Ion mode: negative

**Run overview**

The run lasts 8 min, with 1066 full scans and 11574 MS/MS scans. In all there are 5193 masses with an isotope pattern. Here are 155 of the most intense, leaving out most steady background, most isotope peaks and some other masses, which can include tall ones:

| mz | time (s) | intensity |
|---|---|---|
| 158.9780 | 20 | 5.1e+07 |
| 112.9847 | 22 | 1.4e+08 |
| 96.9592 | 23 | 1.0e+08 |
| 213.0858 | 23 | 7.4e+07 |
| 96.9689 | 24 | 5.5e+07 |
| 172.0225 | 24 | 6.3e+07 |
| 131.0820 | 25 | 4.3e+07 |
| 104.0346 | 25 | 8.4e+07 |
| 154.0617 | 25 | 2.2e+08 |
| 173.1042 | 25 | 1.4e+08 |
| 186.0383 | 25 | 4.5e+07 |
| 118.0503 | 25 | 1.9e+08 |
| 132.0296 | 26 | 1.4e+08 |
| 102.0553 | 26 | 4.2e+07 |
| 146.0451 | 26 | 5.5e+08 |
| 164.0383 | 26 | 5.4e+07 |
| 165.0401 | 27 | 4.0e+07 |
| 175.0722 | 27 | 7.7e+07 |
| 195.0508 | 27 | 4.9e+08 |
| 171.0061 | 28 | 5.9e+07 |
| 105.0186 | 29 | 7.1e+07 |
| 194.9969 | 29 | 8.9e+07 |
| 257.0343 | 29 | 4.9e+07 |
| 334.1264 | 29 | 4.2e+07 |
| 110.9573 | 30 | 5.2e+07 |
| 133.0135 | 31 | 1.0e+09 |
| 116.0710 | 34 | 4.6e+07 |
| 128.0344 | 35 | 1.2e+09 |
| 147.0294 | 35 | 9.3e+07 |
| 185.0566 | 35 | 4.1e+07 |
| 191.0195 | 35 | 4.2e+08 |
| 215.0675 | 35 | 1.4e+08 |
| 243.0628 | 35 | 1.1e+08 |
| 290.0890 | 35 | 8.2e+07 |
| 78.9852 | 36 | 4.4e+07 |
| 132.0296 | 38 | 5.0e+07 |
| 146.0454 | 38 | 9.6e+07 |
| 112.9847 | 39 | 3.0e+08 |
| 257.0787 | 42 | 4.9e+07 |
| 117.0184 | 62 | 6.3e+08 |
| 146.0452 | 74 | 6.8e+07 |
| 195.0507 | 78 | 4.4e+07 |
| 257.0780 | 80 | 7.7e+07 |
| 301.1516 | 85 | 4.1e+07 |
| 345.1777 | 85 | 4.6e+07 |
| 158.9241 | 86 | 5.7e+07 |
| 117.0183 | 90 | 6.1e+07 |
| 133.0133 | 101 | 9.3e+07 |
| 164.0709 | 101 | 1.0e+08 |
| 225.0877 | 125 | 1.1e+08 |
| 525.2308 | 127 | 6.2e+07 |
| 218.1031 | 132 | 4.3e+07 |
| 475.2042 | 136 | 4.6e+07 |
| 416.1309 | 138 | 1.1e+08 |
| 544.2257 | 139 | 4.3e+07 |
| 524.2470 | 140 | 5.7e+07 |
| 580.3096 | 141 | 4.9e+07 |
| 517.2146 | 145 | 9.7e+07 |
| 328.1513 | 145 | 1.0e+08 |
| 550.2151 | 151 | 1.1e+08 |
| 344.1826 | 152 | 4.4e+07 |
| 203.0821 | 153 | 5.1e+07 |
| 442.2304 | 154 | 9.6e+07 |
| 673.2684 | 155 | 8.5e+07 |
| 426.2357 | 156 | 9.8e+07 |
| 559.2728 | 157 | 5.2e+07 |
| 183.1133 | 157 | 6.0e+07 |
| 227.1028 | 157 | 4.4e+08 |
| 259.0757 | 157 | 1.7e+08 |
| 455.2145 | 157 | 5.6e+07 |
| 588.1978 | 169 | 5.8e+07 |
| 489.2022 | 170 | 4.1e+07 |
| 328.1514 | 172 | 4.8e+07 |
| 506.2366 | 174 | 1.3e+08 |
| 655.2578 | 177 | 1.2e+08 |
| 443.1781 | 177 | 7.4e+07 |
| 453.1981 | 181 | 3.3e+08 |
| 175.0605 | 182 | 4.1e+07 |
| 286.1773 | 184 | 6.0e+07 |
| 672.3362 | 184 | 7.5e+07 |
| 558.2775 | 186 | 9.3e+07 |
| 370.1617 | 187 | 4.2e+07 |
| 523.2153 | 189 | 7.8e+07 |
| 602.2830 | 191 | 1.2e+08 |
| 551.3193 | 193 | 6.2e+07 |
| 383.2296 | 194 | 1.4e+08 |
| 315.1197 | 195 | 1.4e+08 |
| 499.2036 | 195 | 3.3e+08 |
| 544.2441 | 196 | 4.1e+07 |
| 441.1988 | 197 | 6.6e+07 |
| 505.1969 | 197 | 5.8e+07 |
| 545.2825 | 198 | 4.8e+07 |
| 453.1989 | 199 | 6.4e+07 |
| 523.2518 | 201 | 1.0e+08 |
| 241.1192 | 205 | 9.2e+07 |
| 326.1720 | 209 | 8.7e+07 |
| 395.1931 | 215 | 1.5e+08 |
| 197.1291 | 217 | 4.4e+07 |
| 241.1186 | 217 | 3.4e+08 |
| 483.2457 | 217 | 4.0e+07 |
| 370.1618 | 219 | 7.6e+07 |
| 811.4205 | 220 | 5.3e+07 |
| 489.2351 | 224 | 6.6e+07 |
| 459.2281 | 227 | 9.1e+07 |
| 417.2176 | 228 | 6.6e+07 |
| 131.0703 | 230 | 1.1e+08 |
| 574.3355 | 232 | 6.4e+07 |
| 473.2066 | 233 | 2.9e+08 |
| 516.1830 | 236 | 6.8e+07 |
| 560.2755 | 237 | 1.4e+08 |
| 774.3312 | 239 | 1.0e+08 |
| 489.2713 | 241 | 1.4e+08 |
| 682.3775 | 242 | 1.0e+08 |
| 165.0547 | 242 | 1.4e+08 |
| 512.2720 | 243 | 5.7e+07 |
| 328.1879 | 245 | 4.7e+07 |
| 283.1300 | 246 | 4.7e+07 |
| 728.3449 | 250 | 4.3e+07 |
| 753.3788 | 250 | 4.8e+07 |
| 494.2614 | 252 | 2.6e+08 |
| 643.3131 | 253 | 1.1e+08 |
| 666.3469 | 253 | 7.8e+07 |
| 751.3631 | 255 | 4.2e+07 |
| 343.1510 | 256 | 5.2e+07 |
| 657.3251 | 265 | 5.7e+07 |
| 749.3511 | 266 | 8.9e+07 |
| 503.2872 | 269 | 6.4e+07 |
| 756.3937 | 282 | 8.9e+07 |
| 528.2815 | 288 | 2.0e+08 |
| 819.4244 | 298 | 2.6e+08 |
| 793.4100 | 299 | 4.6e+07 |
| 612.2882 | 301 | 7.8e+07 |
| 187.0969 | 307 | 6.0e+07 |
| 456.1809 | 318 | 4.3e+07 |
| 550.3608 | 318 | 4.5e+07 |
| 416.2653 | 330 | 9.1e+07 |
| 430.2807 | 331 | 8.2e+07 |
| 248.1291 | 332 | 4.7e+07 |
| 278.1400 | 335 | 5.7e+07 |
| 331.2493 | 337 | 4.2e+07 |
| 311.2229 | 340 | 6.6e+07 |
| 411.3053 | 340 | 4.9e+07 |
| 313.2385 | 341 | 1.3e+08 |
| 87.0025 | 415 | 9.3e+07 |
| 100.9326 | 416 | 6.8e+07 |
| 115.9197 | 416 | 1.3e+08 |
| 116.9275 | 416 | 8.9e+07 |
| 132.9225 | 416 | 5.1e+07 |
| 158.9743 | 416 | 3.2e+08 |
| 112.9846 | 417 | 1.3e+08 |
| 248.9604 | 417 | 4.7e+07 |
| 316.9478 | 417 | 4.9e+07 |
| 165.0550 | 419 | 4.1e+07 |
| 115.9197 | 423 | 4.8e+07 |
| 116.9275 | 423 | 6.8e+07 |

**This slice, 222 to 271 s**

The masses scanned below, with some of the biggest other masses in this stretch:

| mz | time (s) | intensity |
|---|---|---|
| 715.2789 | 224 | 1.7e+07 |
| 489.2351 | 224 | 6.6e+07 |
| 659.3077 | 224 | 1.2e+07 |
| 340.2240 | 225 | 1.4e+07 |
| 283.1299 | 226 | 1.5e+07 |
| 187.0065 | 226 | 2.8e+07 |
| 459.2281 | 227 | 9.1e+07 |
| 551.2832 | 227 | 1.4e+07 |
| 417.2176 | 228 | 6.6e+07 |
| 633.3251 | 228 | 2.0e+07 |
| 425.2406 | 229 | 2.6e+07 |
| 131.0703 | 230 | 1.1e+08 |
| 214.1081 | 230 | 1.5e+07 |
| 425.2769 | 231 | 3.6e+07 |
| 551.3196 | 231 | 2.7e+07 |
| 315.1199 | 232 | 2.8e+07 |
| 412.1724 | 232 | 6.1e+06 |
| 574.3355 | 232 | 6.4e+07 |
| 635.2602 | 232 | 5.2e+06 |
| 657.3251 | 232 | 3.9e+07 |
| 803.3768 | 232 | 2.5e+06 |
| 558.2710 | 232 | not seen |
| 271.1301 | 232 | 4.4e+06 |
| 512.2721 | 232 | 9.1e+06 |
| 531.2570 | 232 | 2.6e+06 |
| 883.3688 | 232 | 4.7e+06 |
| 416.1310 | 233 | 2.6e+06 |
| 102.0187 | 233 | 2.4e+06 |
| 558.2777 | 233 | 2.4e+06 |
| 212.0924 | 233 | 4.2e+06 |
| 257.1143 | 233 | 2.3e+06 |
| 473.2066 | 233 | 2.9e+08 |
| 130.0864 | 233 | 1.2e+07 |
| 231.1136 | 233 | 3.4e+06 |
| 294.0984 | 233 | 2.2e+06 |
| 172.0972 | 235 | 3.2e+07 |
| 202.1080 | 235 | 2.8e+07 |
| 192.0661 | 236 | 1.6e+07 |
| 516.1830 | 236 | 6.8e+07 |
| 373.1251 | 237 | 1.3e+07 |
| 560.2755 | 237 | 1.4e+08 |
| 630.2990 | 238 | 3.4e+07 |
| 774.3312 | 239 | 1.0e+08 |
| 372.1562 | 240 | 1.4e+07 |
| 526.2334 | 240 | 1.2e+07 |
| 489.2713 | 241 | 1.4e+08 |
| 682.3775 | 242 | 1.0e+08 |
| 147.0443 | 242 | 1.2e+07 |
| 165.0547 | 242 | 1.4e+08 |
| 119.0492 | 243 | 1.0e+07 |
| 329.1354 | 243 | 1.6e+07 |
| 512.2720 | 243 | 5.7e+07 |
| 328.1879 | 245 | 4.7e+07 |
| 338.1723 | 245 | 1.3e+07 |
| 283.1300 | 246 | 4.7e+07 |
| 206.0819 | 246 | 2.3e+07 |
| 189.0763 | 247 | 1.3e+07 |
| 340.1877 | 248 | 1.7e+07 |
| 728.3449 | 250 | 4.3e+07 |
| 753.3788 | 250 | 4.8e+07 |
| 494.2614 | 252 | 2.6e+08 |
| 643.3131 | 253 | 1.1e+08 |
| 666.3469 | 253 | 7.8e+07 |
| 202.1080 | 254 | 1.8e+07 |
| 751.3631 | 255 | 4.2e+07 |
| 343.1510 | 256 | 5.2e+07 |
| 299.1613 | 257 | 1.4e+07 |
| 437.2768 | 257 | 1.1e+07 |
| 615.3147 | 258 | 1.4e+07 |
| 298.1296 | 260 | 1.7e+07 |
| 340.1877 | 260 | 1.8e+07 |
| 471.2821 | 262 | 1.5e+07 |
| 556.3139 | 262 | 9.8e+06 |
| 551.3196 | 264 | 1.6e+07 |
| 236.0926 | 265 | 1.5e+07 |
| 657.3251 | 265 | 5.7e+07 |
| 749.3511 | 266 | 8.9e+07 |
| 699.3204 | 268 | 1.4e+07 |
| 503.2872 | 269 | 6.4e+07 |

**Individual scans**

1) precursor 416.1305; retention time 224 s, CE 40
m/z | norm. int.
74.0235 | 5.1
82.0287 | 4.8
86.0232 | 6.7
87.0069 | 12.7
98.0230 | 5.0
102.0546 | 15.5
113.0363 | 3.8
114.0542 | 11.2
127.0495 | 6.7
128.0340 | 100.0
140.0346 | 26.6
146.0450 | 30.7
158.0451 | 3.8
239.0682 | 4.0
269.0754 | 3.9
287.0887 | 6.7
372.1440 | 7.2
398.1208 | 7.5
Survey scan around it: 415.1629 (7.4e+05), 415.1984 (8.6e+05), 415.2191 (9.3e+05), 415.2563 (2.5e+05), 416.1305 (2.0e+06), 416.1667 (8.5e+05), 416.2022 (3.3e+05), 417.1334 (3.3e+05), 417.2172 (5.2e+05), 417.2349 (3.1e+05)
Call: Likely formula C16H23N3O10 ([M-H]-, ion C16H22N3O10-).
Fragment ions:
74.0235 C2H4NO2-
82.0287 C4H4NO-
86.0232 C3H4NO2-
98.0230 C4H4NO2-
102.0546 C4H8NO2-
114.0542 C5H8NO2-
127.0495 C5H7N2O2-
128.0340 C5H6NO3-
140.0346 C6H6NO3-
146.0450 C5H8NO4-
239.0682 C15H11O3-

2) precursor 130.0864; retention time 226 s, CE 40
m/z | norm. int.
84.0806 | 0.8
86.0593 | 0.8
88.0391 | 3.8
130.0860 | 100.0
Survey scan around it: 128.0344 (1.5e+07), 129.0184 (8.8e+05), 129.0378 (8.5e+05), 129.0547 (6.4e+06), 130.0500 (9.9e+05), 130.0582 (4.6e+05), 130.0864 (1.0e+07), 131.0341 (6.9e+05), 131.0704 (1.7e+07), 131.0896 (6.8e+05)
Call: Composition C6H12NO2-; not identified further.
Fragment ions:
84.0806 C5H10N- loss of CH2O2
86.0593 C4H8NO- loss of C2H4O
88.0391 C3H6NO2- loss of C3H6
130.0860 precursor

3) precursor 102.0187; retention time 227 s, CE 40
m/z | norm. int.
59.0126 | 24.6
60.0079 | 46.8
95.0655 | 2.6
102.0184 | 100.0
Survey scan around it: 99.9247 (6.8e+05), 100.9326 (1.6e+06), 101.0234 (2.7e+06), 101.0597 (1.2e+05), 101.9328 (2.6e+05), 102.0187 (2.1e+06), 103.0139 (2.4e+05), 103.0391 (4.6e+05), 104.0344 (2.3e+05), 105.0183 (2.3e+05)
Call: Ion formula probably C3H4NO3-. A better scan would help confirm this.
Fragment ions:
59.0126 C2H3O2- loss of HNCO
60.0079 CH2NO2- loss of C2H2O
102.0184 precursor

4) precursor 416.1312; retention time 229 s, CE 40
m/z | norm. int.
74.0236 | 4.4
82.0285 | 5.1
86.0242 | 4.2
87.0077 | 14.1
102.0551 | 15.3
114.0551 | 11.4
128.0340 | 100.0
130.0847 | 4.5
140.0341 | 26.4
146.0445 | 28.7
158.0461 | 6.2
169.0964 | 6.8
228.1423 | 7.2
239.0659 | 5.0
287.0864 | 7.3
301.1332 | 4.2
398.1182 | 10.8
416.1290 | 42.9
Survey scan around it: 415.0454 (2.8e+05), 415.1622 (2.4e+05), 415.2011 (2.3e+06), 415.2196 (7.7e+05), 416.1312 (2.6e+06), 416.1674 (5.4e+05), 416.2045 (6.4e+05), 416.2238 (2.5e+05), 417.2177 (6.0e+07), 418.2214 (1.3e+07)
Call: Likely formula C16H23N3O10 ([M-H]-, ion C16H22N3O10-).
Fragment ions:
74.0236 C2H4NO2-
82.0285 C4H4NO-
86.0242 C3H4NO2-
87.0077 C3H3O3-
102.0551 C4H8NO2-
114.0551 C5H8NO2-
128.0340 C5H6NO3-
140.0341 C6H6NO3-
146.0445 C5H8NO4-
169.0964 C8H13N2O2-
239.0659 C10H11N2O5-
287.0864 C11H15N2O7-
398.1182 C16H20N3O9- loss of H2O
416.1290 precursor

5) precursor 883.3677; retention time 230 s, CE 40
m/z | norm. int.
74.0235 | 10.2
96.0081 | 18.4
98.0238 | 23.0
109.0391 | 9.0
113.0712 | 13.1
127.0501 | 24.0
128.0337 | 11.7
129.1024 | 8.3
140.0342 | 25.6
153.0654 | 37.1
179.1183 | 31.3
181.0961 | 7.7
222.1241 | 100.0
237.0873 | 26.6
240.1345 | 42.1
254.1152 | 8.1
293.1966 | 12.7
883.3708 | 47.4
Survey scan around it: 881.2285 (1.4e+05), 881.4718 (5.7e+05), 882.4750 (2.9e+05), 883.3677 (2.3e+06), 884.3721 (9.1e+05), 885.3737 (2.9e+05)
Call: Fragments with one fitting formula: 140.0342 C6H6NO3-, 113.0712 C5H9N2O-, 98.0238 C4H4NO2-, 96.0081 C4H2NO2-, 74.0235 C2H4NO2-. No formula scored well. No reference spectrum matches.

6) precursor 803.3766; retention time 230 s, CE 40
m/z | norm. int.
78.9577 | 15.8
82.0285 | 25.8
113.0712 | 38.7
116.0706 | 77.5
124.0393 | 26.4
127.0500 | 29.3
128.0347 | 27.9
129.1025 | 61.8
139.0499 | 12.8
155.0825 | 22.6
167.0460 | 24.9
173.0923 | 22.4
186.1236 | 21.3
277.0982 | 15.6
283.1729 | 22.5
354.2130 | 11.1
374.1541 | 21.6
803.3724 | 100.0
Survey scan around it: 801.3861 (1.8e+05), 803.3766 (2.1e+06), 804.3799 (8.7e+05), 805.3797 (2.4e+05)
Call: Fragments with one fitting formula: 128.0347 C5H6NO3-, 116.0706 C5H10NO2-, 113.0712 C5H9N2O-. No formula scored well. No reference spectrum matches.

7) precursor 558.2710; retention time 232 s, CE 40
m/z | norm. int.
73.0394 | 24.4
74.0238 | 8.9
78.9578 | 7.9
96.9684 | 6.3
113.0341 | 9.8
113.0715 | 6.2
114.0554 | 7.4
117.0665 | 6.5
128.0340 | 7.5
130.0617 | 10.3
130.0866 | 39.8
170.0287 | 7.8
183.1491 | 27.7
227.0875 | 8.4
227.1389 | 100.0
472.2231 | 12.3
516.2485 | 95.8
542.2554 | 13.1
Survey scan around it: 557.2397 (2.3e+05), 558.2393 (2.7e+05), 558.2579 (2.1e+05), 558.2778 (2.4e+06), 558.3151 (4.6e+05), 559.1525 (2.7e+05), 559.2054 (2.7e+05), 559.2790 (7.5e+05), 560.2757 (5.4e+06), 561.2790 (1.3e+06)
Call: Fragments with one fitting formula: 128.0340 C5H6NO3-, 114.0554 C5H8NO2-, 113.0715 C5H9N2O-, 113.0341 C4H5N2O2-, 74.0238 C2H4NO2-, 73.0394 C2H5N2O-. No formula scored well. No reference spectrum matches.

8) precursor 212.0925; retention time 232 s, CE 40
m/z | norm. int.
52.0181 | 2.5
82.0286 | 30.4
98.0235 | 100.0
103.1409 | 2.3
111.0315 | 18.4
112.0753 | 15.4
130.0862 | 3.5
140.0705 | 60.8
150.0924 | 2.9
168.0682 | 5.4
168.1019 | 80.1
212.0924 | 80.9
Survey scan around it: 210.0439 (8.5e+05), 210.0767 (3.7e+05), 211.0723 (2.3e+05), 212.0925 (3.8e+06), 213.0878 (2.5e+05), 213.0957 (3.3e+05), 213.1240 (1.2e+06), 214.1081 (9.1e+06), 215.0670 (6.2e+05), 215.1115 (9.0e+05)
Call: Composition C10H14NO4-; not identified further. Class: Carboxylic acids and derivatives.
Fragment ions:
82.0286 C4H4NO-
98.0235 C4H4NO2-
112.0753 C6H10NO-
140.0705 C7H10NO2- loss of C3H4O2
168.1019 C9H14NO2- loss of CO2
212.0924 precursor

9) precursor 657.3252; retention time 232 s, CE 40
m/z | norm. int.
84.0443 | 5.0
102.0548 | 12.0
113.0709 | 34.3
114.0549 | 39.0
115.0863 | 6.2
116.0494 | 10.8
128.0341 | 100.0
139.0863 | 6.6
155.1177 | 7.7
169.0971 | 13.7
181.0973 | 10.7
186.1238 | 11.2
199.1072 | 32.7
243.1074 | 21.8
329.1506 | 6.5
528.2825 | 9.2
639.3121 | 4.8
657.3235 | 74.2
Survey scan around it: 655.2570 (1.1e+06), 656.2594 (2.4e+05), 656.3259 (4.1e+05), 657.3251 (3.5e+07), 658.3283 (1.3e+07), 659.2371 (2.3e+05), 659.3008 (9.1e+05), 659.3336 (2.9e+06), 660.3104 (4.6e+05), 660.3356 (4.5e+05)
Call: [M-H]- of C32H46N6O9; a weak lead is CC(NC(=O)C(N)C(C)C)C(=O)N1CCCC1C(=O)NC(Cc1ccccc1)C(=O)N1CCCC1C(=O)NC(CCC(=O)O)C(=O)O or something close to it.
Fragment ions:
84.0443 C4H6NO-
102.0548 C4H8NO2-
113.0709 C5H9N2O-
114.0549 C5H8NO2-
115.0863 C5H11N2O-
116.0494 C8H6N-
128.0341 C5H6NO3-
139.0863 C7H11N2O-
155.1177 C8H15N2O-
169.0971 C8H13N2O2-
181.0973 C9H13N2O2-
186.1238 C8H16N3O2-
199.1072 C9H15N2O3-
639.3121 C32H43N6O8- loss of H2O
657.3235 precursor
Ranked candidates for C32H46N6O9 [M-H]-:
CC(NC(=O)C(N)C(C)C)C(=O)N1CCCC1C(=O)NC(Cc1ccccc1)C(=O)N1CCCC1C(=O)NC(CCC(=O)O)C(=O)O (0.41)
something else (0.59)

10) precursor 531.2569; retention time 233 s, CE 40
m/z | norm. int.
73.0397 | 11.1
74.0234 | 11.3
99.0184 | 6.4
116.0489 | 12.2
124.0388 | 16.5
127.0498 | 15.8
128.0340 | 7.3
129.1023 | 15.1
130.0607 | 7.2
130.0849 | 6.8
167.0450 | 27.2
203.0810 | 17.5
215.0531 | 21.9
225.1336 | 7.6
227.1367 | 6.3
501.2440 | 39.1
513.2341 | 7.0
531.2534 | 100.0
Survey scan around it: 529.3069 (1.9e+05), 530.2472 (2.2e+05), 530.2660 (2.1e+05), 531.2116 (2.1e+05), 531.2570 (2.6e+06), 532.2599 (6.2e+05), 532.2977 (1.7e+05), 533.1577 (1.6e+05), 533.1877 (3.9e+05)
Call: Mass differences fit CH2O to 501.2440. Fragments with one fitting formula: 128.0340 C5H6NO3-, 99.0184 C3H3N2O2-, 74.0234 C2H4NO2-, 73.0397 C2H5N2O-. No formula scored well. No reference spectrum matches.

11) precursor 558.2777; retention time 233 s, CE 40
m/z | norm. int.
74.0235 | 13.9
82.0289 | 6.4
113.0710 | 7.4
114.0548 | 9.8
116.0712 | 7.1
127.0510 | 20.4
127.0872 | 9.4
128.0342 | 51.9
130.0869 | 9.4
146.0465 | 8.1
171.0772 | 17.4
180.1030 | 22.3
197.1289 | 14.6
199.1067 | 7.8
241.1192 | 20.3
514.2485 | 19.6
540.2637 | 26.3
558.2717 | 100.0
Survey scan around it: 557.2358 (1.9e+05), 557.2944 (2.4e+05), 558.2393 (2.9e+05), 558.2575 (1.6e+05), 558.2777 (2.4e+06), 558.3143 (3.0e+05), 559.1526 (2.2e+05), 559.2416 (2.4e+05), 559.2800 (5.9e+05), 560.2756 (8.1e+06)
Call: Composition C24H40N5O10-; not identified further. Class: Polypeptides. This ion alone may not settle the call.
Fragment ions:
74.0235 C2H4NO2-
82.0289 C4H4NO-
113.0710 C5H9N2O-
114.0548 C5H8NO2-
116.0712 C5H10NO2-
127.0510 C5H7N2O2-
127.0872 C6H11N2O-
128.0342 C5H6NO3-
130.0869 C6H12NO2-
146.0465 C6H4N5-
171.0772 C7H11N2O3-
197.1289 C10H17N2O2-
199.1067 C9H15N2O3-
514.2485 C22H36N5O9- loss of C2H4O
540.2637 C24H38N5O9- loss of H2O
558.2717 precursor

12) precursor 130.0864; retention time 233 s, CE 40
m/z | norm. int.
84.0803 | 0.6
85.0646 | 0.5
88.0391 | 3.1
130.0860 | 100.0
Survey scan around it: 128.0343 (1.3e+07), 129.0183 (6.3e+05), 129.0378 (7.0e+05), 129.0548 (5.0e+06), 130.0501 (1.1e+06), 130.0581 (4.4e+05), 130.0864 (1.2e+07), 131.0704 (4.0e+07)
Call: Composition C6H12NO2-; not identified further. Class: Carboxylic acids and derivatives. Possibly formed in the source.
Fragment ions:
84.0803 C5H10N- loss of CH2O2
85.0646 C5H9O- loss of CH3NO
88.0391 C3H6NO2- loss of C3H6
130.0860 precursor

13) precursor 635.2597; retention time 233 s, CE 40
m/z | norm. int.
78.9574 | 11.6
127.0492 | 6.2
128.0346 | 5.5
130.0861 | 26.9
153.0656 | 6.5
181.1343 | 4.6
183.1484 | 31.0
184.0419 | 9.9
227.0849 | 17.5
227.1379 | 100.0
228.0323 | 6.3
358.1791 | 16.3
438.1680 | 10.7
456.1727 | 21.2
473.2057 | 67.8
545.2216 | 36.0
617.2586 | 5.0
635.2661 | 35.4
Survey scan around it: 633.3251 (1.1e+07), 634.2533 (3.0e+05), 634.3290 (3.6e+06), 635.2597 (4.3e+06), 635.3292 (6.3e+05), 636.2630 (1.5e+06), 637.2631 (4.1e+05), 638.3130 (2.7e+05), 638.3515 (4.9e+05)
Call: Mass differences fit C6H10O5 to 473.2057. Fragments with one fitting formula: 128.0346 C5H6NO3-. Candidate ion formulas, none certain: C34H39N2O10- 0.10. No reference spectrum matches.

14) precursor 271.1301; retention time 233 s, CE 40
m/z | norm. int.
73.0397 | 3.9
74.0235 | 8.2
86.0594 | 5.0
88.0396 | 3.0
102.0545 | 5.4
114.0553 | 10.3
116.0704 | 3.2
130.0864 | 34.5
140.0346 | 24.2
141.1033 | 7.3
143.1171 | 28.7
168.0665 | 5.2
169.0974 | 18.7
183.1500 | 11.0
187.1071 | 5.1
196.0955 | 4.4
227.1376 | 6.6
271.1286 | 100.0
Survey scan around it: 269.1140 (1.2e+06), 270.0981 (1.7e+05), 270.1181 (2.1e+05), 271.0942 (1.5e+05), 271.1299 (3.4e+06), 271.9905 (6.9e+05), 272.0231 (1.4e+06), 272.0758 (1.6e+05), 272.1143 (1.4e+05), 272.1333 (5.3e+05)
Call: Composition C12H19N2O5-; not identified further. Class: Carboxylic acids and derivatives.
Fragment ions:
73.0397 C2H5N2O-
74.0235 C2H4NO2-
86.0594 C4H8NO-
88.0396 C3H6NO2-
102.0545 C4H8NO2-
114.0553 C5H8NO2-
116.0704 C5H10NO2-
130.0864 C6H12NO2-
140.0346 C6H6NO3-
141.1033 C7H13N2O-
143.1171 C7H15N2O-
168.0665 C8H10NO3-
169.0974 C8H13N2O2-
183.1500 C10H19N2O- loss of C2O4
187.1071 C8H15N2O3- loss of C4H4O2
196.0955 C10H14NO3- loss of C2H5NO2
227.1376 C11H19N2O3- loss of CO2
271.1286 precursor

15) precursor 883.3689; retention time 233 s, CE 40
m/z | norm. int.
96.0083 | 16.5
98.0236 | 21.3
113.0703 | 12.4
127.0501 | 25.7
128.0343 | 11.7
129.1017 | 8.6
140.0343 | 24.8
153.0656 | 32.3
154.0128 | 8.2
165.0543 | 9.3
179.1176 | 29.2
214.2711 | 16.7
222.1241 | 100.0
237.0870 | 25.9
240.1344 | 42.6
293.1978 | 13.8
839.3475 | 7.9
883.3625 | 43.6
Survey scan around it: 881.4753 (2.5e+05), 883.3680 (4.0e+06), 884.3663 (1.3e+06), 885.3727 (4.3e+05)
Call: Fragments with one fitting formula: 140.0343 C6H6NO3-, 128.0343 C5H6NO3-, 98.0236 C4H4NO2-, 96.0083 C4H2NO2-. No formula scored well. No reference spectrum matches.

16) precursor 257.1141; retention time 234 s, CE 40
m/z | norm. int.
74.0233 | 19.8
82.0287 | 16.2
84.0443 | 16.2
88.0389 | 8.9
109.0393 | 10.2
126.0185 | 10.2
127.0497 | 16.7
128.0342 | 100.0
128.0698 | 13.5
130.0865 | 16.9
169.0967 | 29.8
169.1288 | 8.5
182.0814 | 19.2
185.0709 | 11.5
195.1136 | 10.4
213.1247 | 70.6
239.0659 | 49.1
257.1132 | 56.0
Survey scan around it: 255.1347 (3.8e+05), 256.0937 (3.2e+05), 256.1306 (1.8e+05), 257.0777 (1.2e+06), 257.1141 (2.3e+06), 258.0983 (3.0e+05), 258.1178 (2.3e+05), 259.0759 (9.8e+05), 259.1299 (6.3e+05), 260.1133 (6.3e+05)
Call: Likely formula C11H18N2O5 ([M-H]-, ion C11H17N2O5-).
Fragment ions:
74.0233 C2H4NO2-
82.0287 C4H4NO-
84.0443 C4H6NO-
88.0389 C3H6NO2-
109.0393 C5H5N2O-
126.0185 C5H4NO3-
127.0497 C5H7N2O2-
128.0342 C5H6NO3-
128.0698 C6H10NO2-
130.0865 C6H12NO2-
169.0967 C8H13N2O2- loss of C3H4O3
182.0814 C9H12NO3- loss of C2H5NO2
185.0709 C11H9N2O-
195.1136 C10H15N2O2- loss of CH2O3
257.1132 precursor

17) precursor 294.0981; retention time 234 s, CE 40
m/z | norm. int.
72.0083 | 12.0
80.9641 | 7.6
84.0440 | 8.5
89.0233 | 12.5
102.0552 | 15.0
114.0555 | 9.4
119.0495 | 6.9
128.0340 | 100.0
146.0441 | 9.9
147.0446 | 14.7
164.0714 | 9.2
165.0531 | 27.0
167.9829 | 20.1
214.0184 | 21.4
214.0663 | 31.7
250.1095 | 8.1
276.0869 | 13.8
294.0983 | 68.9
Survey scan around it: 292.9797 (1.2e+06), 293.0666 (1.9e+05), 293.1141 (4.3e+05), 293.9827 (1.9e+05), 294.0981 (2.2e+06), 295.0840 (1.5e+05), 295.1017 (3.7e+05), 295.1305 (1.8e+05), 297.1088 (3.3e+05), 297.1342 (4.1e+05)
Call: Likely formula C14H17NO6 ([M-H]-, ion C14H16NO6-).
Fragment ions:
72.0083 C2H2NO2-
84.0440 C4H6NO-
89.0233 C3H5O3-
102.0552 C4H8NO2-
114.0555 C5H8NO2-
119.0495 C8H7O-
128.0340 C5H6NO3-
146.0441 C5H8NO4-
147.0446 C9H7O2-
164.0714 C9H10NO2-
165.0531 C9H9O3-
276.0869 C14H14NO5- loss of H2O
294.0983 precursor
Ranked candidates for C14H17NO6 [M-H]-:
2-[[2-(4-methylphenoxy)acetyl]amino]pentanedioic acid, Cc1ccc(OCC(=O)NC(CCC(=O)O)C(=O)O)cc1 (0.11)
2-[3-(3-hydroxyphenyl)propanoylamino]pentanedioic acid, O=C(O)CCC(NC(=O)CCc1cccc(O)c1)C(=O)O (0.08)
2-[3-(4-hydroxyphenyl)propanoylamino]pentanedioic acid, O=C(O)CCC(NC(=O)CCc1ccc(O)cc1)C(=O)O (in silico) (0.04)
2-[[2-(3-methoxyphenyl)acetyl]amino]pentanedioic acid, COc1cccc(CC(=O)NC(CCC(=O)O)C(=O)O)c1 (0.04)
something else (0.73)

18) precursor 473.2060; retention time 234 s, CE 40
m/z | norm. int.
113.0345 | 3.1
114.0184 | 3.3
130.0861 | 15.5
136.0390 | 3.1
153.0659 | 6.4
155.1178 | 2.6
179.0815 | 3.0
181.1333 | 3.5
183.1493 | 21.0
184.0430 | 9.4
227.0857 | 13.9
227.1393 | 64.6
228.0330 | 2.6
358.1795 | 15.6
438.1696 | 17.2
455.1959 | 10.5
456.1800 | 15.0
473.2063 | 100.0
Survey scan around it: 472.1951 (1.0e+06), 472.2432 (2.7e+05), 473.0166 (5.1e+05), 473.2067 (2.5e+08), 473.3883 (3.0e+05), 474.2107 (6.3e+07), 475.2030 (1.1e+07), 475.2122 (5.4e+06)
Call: Reads as magnesium adduct ion (MgC18H33N4O9-).

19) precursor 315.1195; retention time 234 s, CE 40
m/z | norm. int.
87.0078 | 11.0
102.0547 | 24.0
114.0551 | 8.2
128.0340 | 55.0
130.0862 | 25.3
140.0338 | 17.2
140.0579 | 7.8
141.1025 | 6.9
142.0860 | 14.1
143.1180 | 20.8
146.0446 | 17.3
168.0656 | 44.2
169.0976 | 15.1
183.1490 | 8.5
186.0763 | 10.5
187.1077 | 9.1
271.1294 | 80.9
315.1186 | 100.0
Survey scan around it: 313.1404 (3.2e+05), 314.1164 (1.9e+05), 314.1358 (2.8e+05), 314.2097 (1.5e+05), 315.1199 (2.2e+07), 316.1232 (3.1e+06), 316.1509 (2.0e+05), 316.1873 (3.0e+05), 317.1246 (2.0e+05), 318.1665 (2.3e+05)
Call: Composition C13H19N2O7-; not identified further.
Fragment ions:
87.0078 C3H3O3-
102.0547 C4H8NO2-
114.0551 C5H8NO2-
128.0340 C5H6NO3-
130.0862 C6H12NO2-
140.0338 C6H6NO3-
141.1025 C7H13N2O-
142.0860 C7H12NO2-
143.1180 C7H15N2O-
146.0446 C5H8NO4-
168.0656 C8H10NO3-
169.0976 C8H13N2O2-
183.1490 C10H19N2O-
186.0763 C8H12NO4-
187.1077 C8H15N2O3-
271.1294 C12H19N2O5- loss of CO2
315.1186 precursor

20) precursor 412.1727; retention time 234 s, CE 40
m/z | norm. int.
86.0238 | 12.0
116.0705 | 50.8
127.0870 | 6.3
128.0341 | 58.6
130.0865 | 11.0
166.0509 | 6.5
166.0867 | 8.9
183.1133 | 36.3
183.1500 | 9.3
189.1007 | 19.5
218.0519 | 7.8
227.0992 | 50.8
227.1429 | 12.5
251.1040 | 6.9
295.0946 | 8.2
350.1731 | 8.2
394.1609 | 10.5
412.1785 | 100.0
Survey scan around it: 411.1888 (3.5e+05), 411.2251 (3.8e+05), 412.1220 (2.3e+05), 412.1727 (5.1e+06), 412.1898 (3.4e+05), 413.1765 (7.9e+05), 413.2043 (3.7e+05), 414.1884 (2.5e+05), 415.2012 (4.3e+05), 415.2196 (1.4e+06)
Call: Mass differences fit H2O to 394.1609. Candidate ion formulas, none certain: C18H26N3O8- 0.71. If right, neutral C18H27N3O8, [M-H]-. Assuming C18H26N3O8-: fragments: 394.1609 C18H24N3O7-, 227.1429 C16H19O-, 189.1007 C11H13N2O-, 183.1500 C10H19N2O-, 183.1133 C9H15N2O2-, 166.0867 C9H12NO2-, 130.0865 C6H12NO2-, 128.0341 C5H6NO3-, 127.0870 C6H11N2O-, 116.0705 C5H10NO2-, 86.0238 C3H4NO2-. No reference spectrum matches.

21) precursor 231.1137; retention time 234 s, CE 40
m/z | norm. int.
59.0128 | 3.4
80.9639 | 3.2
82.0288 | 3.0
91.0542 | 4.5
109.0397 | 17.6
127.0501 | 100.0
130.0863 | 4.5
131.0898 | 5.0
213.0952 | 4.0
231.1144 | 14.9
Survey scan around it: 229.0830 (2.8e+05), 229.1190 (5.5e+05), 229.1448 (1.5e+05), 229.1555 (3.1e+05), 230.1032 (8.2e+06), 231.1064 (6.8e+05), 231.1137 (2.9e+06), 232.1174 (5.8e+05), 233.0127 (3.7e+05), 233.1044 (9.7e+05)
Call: Likely formula C13H16N2O2 ([M-H]-, ion C13H15N2O2-).
Fragment ions:
91.0542 C7H7-
109.0397 C5H5N2O-
127.0501 C5H7N2O2-
231.1144 precursor
Ranked candidates for C13H16N2O2 [M-H]-:
5-oxo-N-(2-phenylethyl)pyrrolidine-2-carboxamide, O=C1CCC(C(=O)NCCc2ccccc2)N1 (0.34)
something else (0.66)

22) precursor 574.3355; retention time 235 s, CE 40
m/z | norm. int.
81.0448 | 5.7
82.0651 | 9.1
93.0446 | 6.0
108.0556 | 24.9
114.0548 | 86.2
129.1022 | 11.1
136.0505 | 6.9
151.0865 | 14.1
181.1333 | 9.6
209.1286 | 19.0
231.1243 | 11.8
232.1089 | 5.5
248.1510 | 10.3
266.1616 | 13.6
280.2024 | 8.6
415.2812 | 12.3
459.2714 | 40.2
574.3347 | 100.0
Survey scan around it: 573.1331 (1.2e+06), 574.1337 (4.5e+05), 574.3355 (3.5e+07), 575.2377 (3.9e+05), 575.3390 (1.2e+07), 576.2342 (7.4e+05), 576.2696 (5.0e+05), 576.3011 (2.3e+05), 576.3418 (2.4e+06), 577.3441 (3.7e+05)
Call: Composition C28H44N7O6-; not identified further. Class: Polypeptides.
Fragment ions:
81.0448 C4H5N2-
82.0651 C5H8N-
93.0446 C5H5N2-
108.0556 C5H6N3-
114.0548 C5H8NO2-
129.1022 C6H13N2O-
136.0505 C6H6N3O-
151.0865 C8H11N2O-
181.1333 C10H17N2O-
209.1286 C11H17N2O2-
574.3347 precursor

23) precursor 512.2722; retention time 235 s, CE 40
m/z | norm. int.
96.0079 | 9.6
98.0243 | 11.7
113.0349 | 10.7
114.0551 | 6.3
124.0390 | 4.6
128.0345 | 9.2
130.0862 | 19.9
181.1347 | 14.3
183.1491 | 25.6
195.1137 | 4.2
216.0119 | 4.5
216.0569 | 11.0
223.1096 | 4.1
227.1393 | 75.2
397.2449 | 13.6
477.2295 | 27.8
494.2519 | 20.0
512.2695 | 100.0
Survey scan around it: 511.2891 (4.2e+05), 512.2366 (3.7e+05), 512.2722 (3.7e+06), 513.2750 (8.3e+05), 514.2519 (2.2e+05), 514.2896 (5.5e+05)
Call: Likely formula C23H39N5O8 ([M-H]-, ion C23H38N5O8-).
Fragment ions:
96.0079 C4H2NO2-
98.0243 C4H4NO2-
113.0349 C4H5N2O2-
114.0551 C5H8NO2-
124.0390 C6H6NO2-
128.0345 C5H6NO3-
130.0862 C6H12NO2-
183.1491 C10H19N2O-
195.1137 C10H15N2O2-
227.1393 C11H19N2O3-
477.2295 C23H33N4O7- loss of H2O + NH3
512.2695 precursor

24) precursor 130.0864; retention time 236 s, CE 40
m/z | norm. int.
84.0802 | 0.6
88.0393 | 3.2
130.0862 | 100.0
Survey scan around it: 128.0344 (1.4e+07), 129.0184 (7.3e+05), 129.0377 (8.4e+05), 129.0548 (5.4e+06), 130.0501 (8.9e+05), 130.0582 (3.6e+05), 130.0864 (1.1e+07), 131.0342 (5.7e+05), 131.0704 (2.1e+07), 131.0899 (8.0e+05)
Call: Composition C6H12NO2-; not identified further. Possibly formed in the source.
Fragment ions:
84.0802 C5H10N- loss of CH2O2
88.0393 C3H6NO2- loss of C3H6
130.0862 precursor

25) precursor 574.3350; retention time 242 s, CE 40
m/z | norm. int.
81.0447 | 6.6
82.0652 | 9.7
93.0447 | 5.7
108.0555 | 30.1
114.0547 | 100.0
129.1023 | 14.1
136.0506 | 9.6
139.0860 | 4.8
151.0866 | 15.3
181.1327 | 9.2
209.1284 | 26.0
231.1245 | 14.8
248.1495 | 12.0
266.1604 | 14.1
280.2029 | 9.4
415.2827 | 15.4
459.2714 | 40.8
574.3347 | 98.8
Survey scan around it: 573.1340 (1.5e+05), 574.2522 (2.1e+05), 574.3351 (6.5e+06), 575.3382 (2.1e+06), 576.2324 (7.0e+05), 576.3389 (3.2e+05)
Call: Composition C28H44N7O6-; not identified further.
Fragment ions:
81.0447 C4H5N2-
82.0652 C5H8N-
93.0447 C5H5N2-
108.0555 C5H6N3-
114.0547 C5H8NO2-
129.1023 C6H13N2O-
136.0506 C6H6N3O-
139.0860 C7H11N2O-
151.0866 C8H11N2O-
181.1327 C10H17N2O-
209.1284 C11H17N2O2-
574.3347 precursor

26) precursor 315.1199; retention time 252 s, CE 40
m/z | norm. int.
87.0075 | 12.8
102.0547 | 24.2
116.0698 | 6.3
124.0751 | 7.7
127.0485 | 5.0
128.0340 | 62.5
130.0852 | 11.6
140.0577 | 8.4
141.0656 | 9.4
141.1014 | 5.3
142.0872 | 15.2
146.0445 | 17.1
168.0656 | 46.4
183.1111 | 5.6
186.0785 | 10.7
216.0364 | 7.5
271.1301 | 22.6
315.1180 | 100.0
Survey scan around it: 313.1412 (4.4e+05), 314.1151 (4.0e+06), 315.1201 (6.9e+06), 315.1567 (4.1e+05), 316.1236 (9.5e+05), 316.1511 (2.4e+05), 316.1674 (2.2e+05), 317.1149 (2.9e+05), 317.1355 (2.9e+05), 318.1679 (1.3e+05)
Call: Composition C13H19N2O7-; not identified further.
Fragment ions:
87.0075 C3H3O3-
102.0547 C4H8NO2-
116.0698 C5H10NO2-
124.0751 C7H10NO-
128.0340 C5H6NO3-
130.0852 C6H12NO2-
141.0656 C6H9N2O2-
141.1014 C7H13N2O-
142.0872 C7H12NO2-
146.0445 C5H8NO4-
168.0656 C8H10NO3-
183.1111 C9H15N2O2-
315.1180 precursor

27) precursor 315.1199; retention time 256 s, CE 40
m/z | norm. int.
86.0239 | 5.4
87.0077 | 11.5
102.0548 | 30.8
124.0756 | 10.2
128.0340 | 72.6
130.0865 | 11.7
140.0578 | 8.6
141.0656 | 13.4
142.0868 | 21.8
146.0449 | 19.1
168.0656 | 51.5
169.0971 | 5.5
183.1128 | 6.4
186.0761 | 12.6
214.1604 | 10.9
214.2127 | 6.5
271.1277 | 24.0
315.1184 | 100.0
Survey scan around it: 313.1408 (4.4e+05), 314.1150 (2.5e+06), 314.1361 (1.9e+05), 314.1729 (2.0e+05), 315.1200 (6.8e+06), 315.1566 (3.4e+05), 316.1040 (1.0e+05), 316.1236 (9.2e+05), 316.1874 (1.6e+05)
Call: Composition C13H19N2O7-; not identified further.
Fragment ions:
86.0239 C3H4NO2-
87.0077 C3H3O3-
102.0548 C4H8NO2-
124.0756 C7H10NO-
128.0340 C5H6NO3-
130.0865 C6H12NO2-
141.0656 C6H9N2O2-
142.0868 C7H12NO2-
146.0449 C5H8NO4-
168.0656 C8H10NO3-
169.0971 C8H13N2O2-
183.1128 C9H15N2O2-
186.0761 C8H12NO4-
271.1277 C12H19N2O5- loss of CO2
315.1184 precursor

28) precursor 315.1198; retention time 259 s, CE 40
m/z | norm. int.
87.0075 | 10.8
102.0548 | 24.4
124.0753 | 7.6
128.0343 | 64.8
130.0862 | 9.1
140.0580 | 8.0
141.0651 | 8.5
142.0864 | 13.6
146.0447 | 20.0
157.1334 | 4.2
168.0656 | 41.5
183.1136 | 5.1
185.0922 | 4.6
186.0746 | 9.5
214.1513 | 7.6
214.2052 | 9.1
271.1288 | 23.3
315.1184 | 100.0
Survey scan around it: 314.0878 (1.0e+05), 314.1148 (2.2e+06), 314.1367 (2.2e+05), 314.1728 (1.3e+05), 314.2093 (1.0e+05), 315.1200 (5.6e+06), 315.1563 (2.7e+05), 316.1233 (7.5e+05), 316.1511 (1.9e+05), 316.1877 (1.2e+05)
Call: Composition C13H19N2O7-; not identified further.
Fragment ions:
87.0075 C3H3O3-
102.0548 C4H8NO2-
124.0753 C7H10NO-
128.0343 C5H6NO3-
130.0862 C6H12NO2-
141.0651 C6H9N2O2-
142.0864 C7H12NO2-
146.0447 C5H8NO4-
168.0656 C8H10NO3-
183.1136 C9H15N2O2-
185.0922 C8H13N2O3-
186.0746 C8H12NO4-
271.1288 C12H19N2O5- loss of CO2
315.1184 precursor

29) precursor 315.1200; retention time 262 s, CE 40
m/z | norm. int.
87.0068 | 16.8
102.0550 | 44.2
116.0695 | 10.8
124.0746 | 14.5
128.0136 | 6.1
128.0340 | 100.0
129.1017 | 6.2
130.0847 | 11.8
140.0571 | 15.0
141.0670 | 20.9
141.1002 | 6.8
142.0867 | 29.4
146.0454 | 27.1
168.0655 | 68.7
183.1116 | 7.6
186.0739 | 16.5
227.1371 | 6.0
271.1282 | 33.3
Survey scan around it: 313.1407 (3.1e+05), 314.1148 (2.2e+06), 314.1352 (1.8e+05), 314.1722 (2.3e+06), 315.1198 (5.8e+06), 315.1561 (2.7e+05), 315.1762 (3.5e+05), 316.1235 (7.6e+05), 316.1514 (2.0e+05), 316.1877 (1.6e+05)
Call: Composition C13H19N2O7-; not identified further.
Fragment ions:
87.0068 C3H3O3-
102.0550 C4H8NO2-
116.0695 C5H10NO2-
124.0746 C7H10NO-
128.0340 C5H6NO3-
129.1017 C6H13N2O-
141.0670 C6H9N2O2-
142.0867 C7H12NO2-
146.0454 C5H8NO4-
168.0655 C8H10NO3-
183.1116 C9H15N2O2-
227.1371 C11H19N2O3- loss of C2O4
271.1282 C12H19N2O5- loss of CO2

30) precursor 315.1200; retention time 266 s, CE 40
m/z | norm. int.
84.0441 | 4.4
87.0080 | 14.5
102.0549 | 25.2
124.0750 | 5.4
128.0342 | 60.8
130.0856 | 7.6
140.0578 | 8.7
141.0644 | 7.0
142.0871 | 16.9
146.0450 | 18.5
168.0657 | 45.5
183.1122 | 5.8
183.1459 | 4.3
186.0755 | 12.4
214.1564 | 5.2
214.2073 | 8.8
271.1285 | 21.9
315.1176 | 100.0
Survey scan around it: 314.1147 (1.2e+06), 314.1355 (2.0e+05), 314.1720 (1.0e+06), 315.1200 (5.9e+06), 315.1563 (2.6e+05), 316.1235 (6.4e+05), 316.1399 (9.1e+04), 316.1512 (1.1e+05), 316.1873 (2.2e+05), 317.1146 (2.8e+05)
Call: Composition C13H19N2O7-; not identified further. Class: Carboxylic acids and derivatives.
Fragment ions:
84.0441 C4H6NO-
87.0080 C3H3O3-
102.0549 C4H8NO2-
124.0750 C7H10NO-
128.0342 C5H6NO3-
130.0856 C6H12NO2-
141.0644 C6H9N2O2-
142.0871 C7H12NO2-
146.0450 C5H8NO4-
168.0657 C8H10NO3-
183.1122 C9H15N2O2-
186.0755 C8H12NO4-
271.1285 C12H19N2O5- loss of CO2
315.1176 precursor

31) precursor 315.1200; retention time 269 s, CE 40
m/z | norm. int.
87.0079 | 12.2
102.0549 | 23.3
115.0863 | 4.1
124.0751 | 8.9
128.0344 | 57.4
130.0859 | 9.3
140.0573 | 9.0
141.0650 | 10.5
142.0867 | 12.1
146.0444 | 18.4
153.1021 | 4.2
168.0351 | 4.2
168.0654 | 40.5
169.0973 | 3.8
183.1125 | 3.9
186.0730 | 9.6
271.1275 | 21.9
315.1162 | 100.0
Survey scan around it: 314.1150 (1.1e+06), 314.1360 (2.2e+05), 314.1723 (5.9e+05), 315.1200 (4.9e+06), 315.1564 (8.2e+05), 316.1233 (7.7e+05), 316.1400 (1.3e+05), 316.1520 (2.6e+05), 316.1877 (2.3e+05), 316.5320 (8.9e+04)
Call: Composition C13H19N2O7-; not identified further.
Fragment ions:
87.0079 C3H3O3-
102.0549 C4H8NO2-
115.0863 C5H11N2O-
124.0751 C7H10NO-
128.0344 C5H6NO3-
130.0859 C6H12NO2-
141.0650 C6H9N2O2-
142.0867 C7H12NO2-
146.0444 C5H8NO4-
153.1021 C8H13N2O-
168.0654 C8H10NO3-
169.0973 C8H13N2O2-
183.1125 C9H15N2O2-
271.1275 C12H19N2O5- loss of CO2
315.1162 precursor

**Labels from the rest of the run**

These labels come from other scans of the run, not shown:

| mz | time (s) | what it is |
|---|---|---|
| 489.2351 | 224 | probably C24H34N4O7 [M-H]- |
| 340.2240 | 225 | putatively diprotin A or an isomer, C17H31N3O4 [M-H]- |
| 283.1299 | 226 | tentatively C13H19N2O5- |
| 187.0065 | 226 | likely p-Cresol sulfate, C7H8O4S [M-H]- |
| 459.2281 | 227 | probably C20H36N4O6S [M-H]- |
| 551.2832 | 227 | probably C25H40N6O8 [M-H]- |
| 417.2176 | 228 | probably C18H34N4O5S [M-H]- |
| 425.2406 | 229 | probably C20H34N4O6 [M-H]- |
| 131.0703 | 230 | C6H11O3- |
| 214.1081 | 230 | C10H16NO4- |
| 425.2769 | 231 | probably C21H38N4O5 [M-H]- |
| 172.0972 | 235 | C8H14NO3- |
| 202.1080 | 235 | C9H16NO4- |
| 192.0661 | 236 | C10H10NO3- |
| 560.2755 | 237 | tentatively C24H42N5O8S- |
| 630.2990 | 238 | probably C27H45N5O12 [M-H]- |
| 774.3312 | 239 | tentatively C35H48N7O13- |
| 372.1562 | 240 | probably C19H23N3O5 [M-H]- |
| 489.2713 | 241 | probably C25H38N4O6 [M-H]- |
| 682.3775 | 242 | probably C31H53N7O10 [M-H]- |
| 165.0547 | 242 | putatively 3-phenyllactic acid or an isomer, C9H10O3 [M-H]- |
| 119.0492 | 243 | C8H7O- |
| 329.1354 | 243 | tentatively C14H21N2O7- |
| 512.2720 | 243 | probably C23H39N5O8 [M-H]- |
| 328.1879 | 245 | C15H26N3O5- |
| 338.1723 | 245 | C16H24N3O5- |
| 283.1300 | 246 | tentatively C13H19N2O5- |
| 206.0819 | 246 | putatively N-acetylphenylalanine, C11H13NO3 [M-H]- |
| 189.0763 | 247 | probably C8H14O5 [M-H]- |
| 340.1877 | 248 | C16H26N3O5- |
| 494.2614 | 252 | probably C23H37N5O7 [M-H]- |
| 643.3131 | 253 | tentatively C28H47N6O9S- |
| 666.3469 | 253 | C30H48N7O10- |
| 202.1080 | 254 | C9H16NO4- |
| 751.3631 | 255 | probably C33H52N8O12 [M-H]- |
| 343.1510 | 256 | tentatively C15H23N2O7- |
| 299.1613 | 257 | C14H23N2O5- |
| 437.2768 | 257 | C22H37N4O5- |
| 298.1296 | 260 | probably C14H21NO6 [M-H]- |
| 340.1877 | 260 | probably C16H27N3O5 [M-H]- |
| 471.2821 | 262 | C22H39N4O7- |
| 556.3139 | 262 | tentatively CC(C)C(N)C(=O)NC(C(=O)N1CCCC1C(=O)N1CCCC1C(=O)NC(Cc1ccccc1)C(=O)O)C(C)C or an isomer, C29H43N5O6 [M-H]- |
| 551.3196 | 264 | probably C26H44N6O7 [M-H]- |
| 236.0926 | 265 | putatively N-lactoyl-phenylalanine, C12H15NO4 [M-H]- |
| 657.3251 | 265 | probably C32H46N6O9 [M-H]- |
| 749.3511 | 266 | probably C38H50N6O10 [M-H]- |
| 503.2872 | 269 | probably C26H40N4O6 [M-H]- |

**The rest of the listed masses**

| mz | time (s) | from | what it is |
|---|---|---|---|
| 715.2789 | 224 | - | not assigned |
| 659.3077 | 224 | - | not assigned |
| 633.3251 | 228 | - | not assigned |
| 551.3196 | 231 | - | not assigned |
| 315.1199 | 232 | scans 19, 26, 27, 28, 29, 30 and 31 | C13H19N2O7- |
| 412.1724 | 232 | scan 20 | not assigned |
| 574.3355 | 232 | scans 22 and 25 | C28H44N7O6- |
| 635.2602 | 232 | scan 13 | not assigned |
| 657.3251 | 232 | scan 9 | tentatively CC(NC(=O)C(N)C(C)C)C(=O)N1CCCC1C(=O)NC(Cc1ccccc1)C(=O)N1CCCC1C(=O)NC(CCC(=O)O)C(=O)O or an isomer, C32H46N6O9 [M-H]- |
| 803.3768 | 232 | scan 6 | not assigned |
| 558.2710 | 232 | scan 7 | not assigned |
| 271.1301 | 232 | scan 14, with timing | C12H19N2O5-, probably an in-source fragment of the molecule that gives 315.1199 (C13H19N2O7-) |
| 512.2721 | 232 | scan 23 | probably C23H39N5O8 [M-H]- |
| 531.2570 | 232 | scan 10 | not assigned |
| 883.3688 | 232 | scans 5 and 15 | not assigned |
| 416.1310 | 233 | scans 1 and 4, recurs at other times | probably C16H23N3O10 [M-H]- (perhaps background, or a peak's tail) |
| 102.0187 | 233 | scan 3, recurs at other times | tentatively C3H4NO3- (perhaps background, or a peak's tail) |
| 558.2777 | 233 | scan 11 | probably C24H40N5O10- |
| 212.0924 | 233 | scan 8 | C10H14NO4- |
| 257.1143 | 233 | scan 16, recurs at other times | probably C11H18N2O5 [M-H]- (perhaps background, or a peak's tail) |
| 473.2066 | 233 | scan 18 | probably a magnesium adduct ion |
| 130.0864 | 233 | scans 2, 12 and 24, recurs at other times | C6H12NO2- (perhaps background, or a peak's tail) |
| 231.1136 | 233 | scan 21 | probably C13H16N2O2 [M-H]- |
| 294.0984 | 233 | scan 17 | probably C14H17NO6 [M-H]- |
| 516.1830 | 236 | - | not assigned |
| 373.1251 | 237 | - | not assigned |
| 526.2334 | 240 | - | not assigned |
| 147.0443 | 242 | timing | probably [M-H-H2O]- of the molecule that gives 165.0547 (putatively 3-phenyllactic acid or an isomer) |
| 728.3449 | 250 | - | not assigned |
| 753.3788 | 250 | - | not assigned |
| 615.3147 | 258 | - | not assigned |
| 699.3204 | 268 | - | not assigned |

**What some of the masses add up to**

- At 242 s, 2 masses probably come from one molecule, putatively 3-phenyllactic acid or an isomer (C9H10O3): 165.0547 [M-H]- and 147.0443 [M-H-H2O]-.